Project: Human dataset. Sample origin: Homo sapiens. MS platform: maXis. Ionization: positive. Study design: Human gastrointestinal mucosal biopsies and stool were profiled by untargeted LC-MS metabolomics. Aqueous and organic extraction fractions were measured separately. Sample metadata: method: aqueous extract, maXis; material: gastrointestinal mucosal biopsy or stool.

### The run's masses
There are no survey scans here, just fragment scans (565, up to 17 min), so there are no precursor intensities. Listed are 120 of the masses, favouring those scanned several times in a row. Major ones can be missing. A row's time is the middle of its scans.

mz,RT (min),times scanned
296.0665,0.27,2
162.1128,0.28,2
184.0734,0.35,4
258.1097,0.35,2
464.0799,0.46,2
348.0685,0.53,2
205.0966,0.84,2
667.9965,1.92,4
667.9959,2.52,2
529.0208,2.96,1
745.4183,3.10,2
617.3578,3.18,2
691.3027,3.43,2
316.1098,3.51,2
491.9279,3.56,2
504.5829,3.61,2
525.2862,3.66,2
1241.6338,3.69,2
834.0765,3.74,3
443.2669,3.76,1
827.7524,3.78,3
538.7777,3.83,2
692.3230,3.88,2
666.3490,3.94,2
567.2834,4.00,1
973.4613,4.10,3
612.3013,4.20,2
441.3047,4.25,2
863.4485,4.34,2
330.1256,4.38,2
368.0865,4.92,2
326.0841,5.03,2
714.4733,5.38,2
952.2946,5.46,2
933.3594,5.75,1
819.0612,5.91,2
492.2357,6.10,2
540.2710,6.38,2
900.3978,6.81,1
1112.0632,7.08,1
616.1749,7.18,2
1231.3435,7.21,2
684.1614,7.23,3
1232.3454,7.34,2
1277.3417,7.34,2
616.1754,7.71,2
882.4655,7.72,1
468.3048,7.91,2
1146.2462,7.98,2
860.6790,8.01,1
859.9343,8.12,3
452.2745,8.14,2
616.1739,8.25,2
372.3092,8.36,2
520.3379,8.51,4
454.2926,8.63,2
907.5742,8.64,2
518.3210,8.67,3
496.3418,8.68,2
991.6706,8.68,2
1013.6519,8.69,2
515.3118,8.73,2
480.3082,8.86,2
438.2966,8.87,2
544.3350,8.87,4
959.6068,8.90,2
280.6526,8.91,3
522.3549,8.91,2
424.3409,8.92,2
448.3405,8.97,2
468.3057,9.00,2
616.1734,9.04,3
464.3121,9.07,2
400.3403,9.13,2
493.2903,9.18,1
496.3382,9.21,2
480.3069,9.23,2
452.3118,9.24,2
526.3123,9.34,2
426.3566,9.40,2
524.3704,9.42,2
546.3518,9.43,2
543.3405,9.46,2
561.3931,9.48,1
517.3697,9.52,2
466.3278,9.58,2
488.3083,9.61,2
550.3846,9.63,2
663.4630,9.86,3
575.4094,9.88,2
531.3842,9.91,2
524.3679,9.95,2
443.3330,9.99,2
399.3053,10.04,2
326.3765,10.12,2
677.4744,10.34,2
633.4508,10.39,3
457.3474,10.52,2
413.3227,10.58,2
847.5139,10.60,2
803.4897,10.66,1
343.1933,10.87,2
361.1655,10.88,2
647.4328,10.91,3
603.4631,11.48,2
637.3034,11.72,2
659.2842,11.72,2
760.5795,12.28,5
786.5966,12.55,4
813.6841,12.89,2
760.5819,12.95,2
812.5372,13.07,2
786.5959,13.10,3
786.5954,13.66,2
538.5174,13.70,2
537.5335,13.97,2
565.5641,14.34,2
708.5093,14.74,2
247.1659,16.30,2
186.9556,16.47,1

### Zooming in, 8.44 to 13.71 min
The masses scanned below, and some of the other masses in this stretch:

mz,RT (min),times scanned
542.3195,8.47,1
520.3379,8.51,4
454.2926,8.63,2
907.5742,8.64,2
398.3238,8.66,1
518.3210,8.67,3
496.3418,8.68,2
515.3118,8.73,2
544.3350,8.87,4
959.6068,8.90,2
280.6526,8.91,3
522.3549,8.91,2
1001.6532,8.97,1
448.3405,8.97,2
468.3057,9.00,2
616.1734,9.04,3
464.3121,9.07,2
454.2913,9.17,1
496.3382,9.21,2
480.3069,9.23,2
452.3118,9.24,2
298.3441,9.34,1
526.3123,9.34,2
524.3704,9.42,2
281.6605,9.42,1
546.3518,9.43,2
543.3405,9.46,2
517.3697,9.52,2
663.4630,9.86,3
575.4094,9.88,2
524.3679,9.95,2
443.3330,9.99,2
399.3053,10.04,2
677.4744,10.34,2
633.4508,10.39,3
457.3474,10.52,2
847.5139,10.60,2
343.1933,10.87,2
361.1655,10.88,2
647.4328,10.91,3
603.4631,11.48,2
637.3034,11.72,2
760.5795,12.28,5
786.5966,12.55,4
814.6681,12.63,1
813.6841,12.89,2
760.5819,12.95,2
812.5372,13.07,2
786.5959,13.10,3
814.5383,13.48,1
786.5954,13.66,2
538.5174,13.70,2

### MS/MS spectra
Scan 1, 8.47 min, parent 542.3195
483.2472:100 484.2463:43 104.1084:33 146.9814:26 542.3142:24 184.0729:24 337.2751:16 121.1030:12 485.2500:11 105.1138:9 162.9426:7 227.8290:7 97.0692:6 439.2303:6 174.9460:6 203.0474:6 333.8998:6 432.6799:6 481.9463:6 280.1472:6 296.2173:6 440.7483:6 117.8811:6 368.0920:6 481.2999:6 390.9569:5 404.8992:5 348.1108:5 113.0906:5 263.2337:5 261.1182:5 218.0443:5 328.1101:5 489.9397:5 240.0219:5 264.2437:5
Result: Tentatively the lipid LPC 18:2 (C26H50NO7P, [M+Na]+).
Peak assignments: 146.9814 C2H5NaO4P+ | 162.9426 C3O6P+ | 263.2337 C16H32NaO+ | 296.2173 C15H31NNaO3+ | 483.2472 C23H41NaO7P+ | 542.3142 C26H50NNaO7P+ (precursor)

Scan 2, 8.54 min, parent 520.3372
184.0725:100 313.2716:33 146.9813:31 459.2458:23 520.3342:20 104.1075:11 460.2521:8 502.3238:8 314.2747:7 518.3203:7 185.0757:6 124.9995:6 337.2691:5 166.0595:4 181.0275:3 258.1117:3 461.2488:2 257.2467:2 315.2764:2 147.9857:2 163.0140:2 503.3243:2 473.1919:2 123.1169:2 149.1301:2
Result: Comes out with scan 1, and together they fit one molecule, C26H50NO7P, as [M+Na]+ there and [M+H]+ here. So this ion is probably C26H51NO7P+.
Peak assignments: 104.1075 C5H14NO+ | 124.9995 C2H6O4P+ | 184.0725 C5H15NO4P+ | 313.2716 C19H37O3+ | 520.3342 C26H51NO7P+ (precursor)

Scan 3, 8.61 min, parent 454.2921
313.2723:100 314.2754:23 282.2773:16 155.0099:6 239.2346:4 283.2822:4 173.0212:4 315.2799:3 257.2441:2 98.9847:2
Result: Level 3: LPE 16:0 | C21H44NO7P | [M+H]+. Branching and the place of the chain on the backbone are not determined.
Peak assignments: 155.0099 C3H8O5P+ | 239.2346 C16H31O+ | 282.2773 C18H36NO+ | 313.2723 C19H37O3+

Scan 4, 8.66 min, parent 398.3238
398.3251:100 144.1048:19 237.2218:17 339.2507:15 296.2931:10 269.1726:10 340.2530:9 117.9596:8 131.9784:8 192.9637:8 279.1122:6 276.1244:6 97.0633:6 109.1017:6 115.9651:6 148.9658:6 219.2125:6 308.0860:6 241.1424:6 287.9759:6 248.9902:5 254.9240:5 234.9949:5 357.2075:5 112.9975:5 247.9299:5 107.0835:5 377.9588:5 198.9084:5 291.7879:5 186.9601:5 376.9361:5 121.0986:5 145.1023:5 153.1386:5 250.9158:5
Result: Ion formula probably C23H44NO4+. This scan alone may not settle the call.

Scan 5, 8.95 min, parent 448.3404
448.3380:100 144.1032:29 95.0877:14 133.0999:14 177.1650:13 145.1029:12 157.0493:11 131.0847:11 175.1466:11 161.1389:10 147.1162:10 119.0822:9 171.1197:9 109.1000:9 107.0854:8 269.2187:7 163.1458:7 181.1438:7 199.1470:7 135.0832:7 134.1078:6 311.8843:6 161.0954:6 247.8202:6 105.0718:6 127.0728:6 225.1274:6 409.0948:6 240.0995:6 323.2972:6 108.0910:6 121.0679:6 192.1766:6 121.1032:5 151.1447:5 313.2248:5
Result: Composition C27H46NO4+; not identified further.

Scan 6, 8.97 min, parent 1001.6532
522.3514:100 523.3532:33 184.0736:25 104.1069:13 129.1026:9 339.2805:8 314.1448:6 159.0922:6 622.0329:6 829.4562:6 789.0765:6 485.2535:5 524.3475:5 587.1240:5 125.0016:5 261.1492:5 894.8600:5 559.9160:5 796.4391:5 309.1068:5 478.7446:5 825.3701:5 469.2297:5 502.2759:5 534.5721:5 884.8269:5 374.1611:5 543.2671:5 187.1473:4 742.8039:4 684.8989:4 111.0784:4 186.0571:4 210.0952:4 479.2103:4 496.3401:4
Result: Fragments with one fitting formula: 104.1069 C5H14NO+.

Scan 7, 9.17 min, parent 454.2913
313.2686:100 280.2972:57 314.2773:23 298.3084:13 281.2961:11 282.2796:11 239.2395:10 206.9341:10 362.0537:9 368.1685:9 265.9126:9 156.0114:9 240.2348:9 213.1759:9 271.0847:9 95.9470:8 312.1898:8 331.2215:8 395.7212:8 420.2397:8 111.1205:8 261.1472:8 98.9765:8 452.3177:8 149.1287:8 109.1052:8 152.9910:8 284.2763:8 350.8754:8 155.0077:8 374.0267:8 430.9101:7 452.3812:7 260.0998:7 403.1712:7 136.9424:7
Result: Ion formula probably C21H45NO7P+.

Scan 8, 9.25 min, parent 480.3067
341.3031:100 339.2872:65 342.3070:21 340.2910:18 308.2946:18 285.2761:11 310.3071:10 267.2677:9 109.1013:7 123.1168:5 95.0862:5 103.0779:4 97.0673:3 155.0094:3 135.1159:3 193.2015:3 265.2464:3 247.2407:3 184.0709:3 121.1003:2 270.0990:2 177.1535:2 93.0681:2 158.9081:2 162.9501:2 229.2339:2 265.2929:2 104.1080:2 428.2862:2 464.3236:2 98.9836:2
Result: lysophosphatidylethanolamine; LPE 18:1; C23H46NO7P; [M+H]+. Double-bond position and branching are not determined.
Peak assignments: 95.0862 C7H11+ | 109.1013 C8H13+ | 123.1168 C9H15+ | 267.2677 C18H35O+ | 285.2761 C18H37O2+ | 308.2946 C20H38NO+ | 339.2872 C21H39O3+ | 341.3031 C21H41O3+

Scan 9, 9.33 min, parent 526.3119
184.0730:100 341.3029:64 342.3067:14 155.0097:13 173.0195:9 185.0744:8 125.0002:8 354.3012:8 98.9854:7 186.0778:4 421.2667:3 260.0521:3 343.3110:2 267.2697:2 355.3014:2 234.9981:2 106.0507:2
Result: [M+H]+ of LPS 18:0, C24H48NO9P.
Peak assignments: 125.0002 C2H6O4P+ | 155.0097 C3H8O5P+ | 173.0195 C3H10O6P+ | 184.0730 C5H15NO4P+ | 341.3029 C21H41O3+ | 354.3012 C21H40NO3+

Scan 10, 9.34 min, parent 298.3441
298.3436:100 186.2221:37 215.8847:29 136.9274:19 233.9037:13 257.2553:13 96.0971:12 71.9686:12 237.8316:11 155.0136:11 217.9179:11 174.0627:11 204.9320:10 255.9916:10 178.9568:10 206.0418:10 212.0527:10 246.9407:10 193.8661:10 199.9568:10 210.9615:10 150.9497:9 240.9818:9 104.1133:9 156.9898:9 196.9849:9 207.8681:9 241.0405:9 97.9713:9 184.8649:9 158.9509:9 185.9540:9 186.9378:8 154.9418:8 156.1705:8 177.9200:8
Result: Ion formula probably C20H44N+. This scan alone may not settle the call. Some main peaks are unassigned, so the spectrum may be mixed.

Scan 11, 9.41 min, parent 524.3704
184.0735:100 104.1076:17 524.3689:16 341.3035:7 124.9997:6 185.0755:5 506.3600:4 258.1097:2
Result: Fragments are those of a lysophosphatidylcholine. Mass fits LPC 18:0, C26H54NO7P, as [M+H]+. The spectrum gives chain length, not branching or attachment site.
Peak assignments: 104.1076 C5H14NO+ | 124.9997 C2H6O4P+ | 184.0735 C5H15NO4P+ | 341.3035 C21H41O3+ | 506.3600 C26H53NO6P+ | 524.3689 C26H55NO7P+ (precursor)

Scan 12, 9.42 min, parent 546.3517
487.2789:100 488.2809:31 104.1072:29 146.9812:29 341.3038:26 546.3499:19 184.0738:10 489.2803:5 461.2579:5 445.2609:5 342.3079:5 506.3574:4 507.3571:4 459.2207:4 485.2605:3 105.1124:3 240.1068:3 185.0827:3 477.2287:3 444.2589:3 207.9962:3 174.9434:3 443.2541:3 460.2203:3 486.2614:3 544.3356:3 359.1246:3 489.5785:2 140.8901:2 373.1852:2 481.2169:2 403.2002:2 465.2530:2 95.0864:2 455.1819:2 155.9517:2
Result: Appears at about the same time as scan 11, and together they fit one molecule, C26H54NO7P, as [M+H]+ there and [M+Na]+ here. [M+Na]+ of LPC 18:0, C26H54NO7P.
Peak assignments: 104.1072 C5H14NO+ | 146.9812 C2H5NaO4P+ | 341.3038 C21H41O3+ | 487.2789 C23H45NaO7P+ | 546.3499 C26H54NNaO7P+ (precursor)

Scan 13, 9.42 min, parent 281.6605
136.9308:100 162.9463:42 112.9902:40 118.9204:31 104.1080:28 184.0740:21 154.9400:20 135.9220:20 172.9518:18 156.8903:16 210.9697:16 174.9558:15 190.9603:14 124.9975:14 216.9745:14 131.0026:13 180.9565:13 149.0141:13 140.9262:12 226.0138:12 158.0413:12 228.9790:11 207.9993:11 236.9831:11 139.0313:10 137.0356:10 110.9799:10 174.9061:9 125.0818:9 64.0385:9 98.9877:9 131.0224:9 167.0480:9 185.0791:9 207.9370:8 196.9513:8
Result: Reads as inorganic or metal-containing ion.

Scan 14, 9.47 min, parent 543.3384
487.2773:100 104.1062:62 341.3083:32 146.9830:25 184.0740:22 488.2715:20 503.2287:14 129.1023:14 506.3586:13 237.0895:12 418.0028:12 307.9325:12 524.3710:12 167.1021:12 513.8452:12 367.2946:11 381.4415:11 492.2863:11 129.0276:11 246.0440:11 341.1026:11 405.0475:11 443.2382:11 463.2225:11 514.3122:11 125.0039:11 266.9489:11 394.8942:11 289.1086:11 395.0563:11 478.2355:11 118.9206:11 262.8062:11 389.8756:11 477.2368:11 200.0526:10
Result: Losses from the precursor: C4H8 to 487.2773. Fragments with one fitting formula: 104.1062 C5H14NO+.

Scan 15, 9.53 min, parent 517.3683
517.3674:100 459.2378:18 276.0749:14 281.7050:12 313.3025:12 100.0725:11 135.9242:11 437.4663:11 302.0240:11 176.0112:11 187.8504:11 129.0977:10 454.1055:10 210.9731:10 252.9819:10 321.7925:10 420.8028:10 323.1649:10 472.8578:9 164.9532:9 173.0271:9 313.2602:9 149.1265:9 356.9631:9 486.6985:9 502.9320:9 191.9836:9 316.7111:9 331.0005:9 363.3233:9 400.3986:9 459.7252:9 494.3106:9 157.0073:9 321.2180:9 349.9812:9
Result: Ion formula probably C26H54NaO8+. Another ion of the same compound would help confirm this.

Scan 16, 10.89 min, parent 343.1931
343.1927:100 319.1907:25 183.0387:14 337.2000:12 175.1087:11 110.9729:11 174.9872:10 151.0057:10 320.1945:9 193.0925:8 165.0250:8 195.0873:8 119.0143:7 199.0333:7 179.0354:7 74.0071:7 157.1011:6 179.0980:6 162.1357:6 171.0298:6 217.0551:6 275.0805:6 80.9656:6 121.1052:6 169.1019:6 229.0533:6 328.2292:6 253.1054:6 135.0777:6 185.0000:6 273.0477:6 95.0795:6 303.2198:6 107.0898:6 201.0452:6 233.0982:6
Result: Fragments with one fitting formula: 169.1019 C13H13+, 157.1011 C12H13+.

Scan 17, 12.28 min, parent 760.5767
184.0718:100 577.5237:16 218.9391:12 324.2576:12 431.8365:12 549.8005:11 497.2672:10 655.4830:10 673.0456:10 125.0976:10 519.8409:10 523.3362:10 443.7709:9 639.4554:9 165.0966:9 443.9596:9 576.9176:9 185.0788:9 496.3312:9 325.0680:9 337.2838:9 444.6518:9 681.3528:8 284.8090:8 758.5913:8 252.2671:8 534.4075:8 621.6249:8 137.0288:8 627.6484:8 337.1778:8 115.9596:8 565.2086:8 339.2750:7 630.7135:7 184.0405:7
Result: Tentatively the lipid PC 34:1 (C42H82NO8P, [M+H]+). This scan alone may not settle the call.
Peak assignments: 184.0718 C5H15NO4P+ | 252.2671 C17H34N+ | 337.2838 C18H42O3P+ | 523.3362 C26H52O8P+ | 577.5237 C40H67NO+•

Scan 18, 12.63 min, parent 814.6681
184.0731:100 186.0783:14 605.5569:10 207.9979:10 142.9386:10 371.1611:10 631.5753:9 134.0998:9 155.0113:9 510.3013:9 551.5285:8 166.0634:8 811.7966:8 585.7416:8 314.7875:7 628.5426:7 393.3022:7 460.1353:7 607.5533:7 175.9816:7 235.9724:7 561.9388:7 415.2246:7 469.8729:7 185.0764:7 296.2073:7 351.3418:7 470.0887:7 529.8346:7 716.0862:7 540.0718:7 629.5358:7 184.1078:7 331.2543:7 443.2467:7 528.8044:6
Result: Ion formula probably C47H93NO7P+.
Peak assignments: 184.0731 C5H15NO4P+ | 628.5426 C37H75NO4P+

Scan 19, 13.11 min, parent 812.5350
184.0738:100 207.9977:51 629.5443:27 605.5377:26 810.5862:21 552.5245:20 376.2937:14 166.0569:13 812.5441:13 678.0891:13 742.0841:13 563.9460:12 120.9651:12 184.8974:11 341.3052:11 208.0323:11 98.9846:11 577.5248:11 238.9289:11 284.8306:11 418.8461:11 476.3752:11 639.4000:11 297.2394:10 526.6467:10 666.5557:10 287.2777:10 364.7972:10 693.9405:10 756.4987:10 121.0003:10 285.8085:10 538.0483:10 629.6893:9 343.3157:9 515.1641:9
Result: Probably PS 38:4, C44H78NO10P, as [M+H]+. This scan alone may not settle the call.
Peak assignments: 98.9846 H4O4P+ | 184.0738 C5H15NO4P+ | 297.2394 C18H33O3+ | 341.3052 C21H41O3+ | 376.2937 C20H43NO3P+ | 476.3752 C29H50NO4+ | 577.5248 C40H67NO+• | 639.4000 C35H60O8P+ | 666.5557 C40H77NO4P+ | 812.5441 C44H79NO10P+ (precursor)

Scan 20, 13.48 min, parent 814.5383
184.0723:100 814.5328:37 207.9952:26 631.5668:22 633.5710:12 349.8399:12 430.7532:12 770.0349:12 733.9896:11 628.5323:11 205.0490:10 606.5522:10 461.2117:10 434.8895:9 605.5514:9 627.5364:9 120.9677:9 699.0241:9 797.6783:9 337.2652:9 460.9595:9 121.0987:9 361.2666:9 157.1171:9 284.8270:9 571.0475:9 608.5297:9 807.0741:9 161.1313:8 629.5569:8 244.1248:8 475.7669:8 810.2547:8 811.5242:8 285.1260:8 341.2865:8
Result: Ion formula probably C47H77NO8P+. This scan alone may not settle the call.
Peak assignments: 120.9677 C2H2O4P+ | 161.1313 C12H17+ | 184.0723 C5H15NO4P+ | 205.0490 C11H9O4+ | 605.5514 C39H73O4+ | 814.5328 C47H77NO8P+ (precursor)

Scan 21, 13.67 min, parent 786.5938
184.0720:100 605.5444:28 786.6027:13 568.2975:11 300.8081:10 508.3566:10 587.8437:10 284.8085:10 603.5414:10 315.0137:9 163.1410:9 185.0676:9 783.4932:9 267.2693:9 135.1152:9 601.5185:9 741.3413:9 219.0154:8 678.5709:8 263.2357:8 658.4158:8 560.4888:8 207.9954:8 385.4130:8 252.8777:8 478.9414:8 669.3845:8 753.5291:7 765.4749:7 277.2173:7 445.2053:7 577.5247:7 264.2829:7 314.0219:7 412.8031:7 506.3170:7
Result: Composition C44H85NO8P+; not identified further. Likely class: Glycerophospholipids. This scan alone may not settle the call.
Peak assignments: 184.0720 C5H15NO4P+ | 263.2357 C18H31O+ | 267.2693 C18H35O+ | 277.2173 C18H29O2+ | 601.5185 C39H69O4+ | 786.6027 C44H85NO8P+ (precursor)

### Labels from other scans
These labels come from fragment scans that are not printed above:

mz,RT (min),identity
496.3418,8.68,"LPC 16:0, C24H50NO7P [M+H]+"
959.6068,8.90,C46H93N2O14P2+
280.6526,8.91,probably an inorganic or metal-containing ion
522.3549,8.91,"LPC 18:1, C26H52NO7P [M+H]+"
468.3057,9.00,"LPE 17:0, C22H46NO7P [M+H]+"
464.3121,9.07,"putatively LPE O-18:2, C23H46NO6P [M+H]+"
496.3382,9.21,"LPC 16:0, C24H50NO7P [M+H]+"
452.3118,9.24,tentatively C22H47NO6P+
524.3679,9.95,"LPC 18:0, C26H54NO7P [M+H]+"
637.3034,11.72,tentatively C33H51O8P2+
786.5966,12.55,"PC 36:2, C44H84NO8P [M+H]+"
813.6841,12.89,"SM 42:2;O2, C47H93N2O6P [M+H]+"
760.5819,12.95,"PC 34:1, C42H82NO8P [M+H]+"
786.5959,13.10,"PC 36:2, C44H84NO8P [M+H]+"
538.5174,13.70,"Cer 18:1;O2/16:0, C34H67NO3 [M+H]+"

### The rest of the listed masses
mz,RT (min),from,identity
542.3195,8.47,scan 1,"tentatively LPC 18:2, C26H50NO7P [M+Na]+"
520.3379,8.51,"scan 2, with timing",probably [M+H]+ of the molecule that gives 542.3195 (tentatively LPC 18:2)
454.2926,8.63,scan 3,"LPE 16:0, C21H44NO7P [M+H]+"
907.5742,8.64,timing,probably [2M+H]+ of the molecule that gives 454.2926 (LPE 16:0)
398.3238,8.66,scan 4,tentatively C23H44NO4+
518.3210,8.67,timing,probably [M+Na]+ of the molecule that gives 496.3418 (LPC 16:0)
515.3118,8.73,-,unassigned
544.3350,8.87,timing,probably [M+Na]+ of the molecule that gives 522.3549 (LPC 18:1)
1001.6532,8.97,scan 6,unassigned
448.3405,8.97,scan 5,probably C27H46NO4+
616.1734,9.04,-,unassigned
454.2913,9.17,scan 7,tentatively C21H45NO7P+
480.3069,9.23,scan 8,"LPE 18:1, C23H46NO7P [M+H]+"
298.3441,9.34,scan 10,tentatively C20H44N+ (the spectrum may be mixed)
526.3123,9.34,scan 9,"LPS 18:0, C24H48NO9P [M+H]+"
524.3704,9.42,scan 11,"LPC 18:0, C26H54NO7P [M+H]+"
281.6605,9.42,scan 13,probably an inorganic or metal-containing ion
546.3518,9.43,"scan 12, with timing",probably [M+Na]+ of the molecule that gives 524.3704 (LPC 18:0)
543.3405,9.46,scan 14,unassigned
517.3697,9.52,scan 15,tentatively C26H54NaO8+
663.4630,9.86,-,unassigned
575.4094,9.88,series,"probably a PEG-type polymer or detergent, one of a series 44.026 Da apart in neutral mass"
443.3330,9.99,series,"probably a PEG-type polymer or detergent, one of a series 44.026 Da apart in neutral mass"
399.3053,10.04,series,"probably a PEG-type polymer or detergent, one of a series 44.026 Da apart in neutral mass"
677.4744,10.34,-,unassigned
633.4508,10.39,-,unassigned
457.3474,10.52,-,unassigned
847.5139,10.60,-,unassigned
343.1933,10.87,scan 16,unassigned
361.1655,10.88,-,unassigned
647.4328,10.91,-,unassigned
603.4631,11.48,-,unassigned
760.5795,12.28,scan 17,"tentatively PC 34:1, C42H82NO8P [M+H]+"
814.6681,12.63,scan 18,tentatively C47H93NO7P+
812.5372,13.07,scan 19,"likely PS 38:4, C44H78NO10P [M+H]+"
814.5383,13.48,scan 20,tentatively C47H77NO8P+
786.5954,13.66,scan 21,probably C44H85NO8P+

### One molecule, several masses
- At 8.47 min, 2 masses probably come from one molecule, tentatively LPC 18:2 (C26H50NO7P): 542.3195 [M+Na]+ and 520.3379 [M+H]+.
- At 8.63 min, 2 masses probably come from one molecule, LPE 16:0 (C21H44NO7P): 454.2926 [M+H]+ and 907.5742 [2M+H]+.
- At 8.68 min, 2 masses probably come from one molecule, LPC 16:0 (C24H50NO7P): 496.3418 [M+H]+ and 518.3210 [M+Na]+.
- At 8.91 min, 2 masses probably come from one molecule, LPC 18:1 (C26H52NO7P): 522.3549 [M+H]+ and 544.3350 [M+Na]+.
- At 9.42 min, 2 masses probably come from one molecule, LPC 18:0 (C26H54NO7P): 524.3704 [M+H]+ and 546.3518 [M+Na]+.